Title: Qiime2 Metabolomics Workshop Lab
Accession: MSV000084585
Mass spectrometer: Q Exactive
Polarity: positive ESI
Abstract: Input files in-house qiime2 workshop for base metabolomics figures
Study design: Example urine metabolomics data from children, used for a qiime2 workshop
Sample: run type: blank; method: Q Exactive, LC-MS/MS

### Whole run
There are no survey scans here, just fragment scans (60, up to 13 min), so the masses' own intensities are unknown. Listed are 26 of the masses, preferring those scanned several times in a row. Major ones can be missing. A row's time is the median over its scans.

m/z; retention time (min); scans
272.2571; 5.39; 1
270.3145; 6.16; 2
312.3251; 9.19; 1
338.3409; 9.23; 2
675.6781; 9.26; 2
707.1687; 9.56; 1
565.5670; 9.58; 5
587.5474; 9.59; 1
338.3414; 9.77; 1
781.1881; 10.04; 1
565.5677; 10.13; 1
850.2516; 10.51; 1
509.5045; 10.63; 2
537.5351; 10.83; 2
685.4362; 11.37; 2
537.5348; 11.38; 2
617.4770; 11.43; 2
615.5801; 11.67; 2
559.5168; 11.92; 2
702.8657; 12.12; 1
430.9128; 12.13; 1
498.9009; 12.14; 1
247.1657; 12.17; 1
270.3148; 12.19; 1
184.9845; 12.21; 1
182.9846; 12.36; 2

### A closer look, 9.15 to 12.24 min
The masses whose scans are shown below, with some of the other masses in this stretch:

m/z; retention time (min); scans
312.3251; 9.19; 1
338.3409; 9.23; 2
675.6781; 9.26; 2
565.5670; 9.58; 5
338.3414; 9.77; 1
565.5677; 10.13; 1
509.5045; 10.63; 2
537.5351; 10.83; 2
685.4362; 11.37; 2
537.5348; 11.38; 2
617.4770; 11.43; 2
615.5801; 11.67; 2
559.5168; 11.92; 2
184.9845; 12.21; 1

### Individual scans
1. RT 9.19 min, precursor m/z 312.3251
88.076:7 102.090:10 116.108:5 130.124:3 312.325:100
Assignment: Likely formula C20H41NO ([M+H]+, ion C20H42NO+). (p = 0.89).
Chance of each structure for C20H41NO [M+H]+: Icosanamide, CCCCCCCCCCCCCCCCCCCC(N)=O, p=0.24 | other, p=0.76
Peak assignments: 88.076 C4H10NO+ | 102.090 C5H12NO+ | 116.108 C6H14NO+ | 130.124 C7H16NO+ | 312.325 precursor

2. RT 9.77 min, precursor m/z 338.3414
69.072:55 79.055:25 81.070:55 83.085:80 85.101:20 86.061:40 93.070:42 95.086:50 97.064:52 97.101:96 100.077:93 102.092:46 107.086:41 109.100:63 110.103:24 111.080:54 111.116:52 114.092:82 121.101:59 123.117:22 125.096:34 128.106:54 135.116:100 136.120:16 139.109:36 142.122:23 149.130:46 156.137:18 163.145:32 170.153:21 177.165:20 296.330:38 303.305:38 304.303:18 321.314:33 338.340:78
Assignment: Tentatively the lipid FA 22:1 amide (C22H43NO, [M+H]+). (p = 0.97).
Peak assignments: 79.055 C6H7+ | 81.070 C6H9+ | 83.085 C6H11+ | 85.101 C6H13+ | 86.061 C4H8NO+ | 93.070 C7H9+ | 95.086 C7H11+ | 97.064 C6H9O+ | 97.101 C7H13+ | 100.077 C5H10NO+ | 102.092 C5H12NO+ | 107.086 C8H11+ | 109.100 C8H13+ | 111.080 C7H11O+ | 111.116 C8H15+ | 114.092 C6H12NO+ | 121.101 C9H13+ | 123.117 C9H15+ | 125.096 C8H13O+ | 128.106 C7H14NO+ | 135.116 C10H15+ | 142.122 C8H16NO+ | 156.137 C9H18NO+ | 170.153 C10H20NO+ | 177.165 C13H21+ | 296.330 C20H42N+ | 303.305 C22H39+ | 321.314 C22H41O+ | 338.340 precursor

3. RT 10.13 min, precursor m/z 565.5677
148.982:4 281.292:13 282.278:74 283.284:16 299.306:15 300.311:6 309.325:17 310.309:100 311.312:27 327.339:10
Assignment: [M+H]+ of C36H72N2O2; probably N-[2-(hexadecanoylamino)ethyl]octadecanamide, CCCCCCCCCCCCCCCCCC(=O)NCCNC(=O)CCCCCCCCCCCCCCC or a near isomer. (p = 0.73). Class: Fatty Acyls.
Peak assignments: 281.292 C18H37N2+ | 282.278 C18H36NO+ | 299.306 C18H39N2O+ | 309.325 C20H41N2+ | 310.309 C20H40NO+ | 327.339 C20H43N2O+

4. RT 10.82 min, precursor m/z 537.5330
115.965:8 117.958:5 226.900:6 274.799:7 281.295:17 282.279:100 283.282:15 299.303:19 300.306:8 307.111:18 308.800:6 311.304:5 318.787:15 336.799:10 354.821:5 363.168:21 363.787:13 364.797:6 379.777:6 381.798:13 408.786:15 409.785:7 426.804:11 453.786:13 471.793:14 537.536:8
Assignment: Tentative composition C34H69N2O2+. Some main peaks are unassigned, so the spectrum may be mixed.

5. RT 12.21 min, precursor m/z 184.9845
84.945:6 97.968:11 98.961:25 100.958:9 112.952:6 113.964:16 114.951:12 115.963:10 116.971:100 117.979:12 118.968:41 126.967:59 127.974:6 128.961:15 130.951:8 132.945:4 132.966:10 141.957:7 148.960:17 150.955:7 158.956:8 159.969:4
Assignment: Likely inorganic or metal-containing ion. (p = 0.80)

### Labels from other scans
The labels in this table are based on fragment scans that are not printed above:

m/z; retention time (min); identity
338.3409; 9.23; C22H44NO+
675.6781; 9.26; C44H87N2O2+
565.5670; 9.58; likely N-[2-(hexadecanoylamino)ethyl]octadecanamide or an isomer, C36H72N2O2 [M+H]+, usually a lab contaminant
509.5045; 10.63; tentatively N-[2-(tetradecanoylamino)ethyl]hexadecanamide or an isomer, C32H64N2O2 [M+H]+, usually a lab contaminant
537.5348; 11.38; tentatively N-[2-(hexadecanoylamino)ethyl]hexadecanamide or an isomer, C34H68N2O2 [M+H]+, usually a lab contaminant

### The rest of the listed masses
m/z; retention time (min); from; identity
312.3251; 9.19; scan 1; probably C20H41NO [M+H]+
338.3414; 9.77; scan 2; tentatively FA 22:1 amide, C22H43NO [M+H]+, usually a lab contaminant
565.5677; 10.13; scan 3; likely N-[2-(hexadecanoylamino)ethyl]octadecanamide or an isomer, C36H72N2O2 [M+H]+, usually a lab contaminant
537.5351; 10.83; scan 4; tentatively C34H69N2O2+ (the spectrum may be mixed)
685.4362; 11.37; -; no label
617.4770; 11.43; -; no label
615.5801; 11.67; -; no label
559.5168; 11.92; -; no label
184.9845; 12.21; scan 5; probably an inorganic or metal-containing ion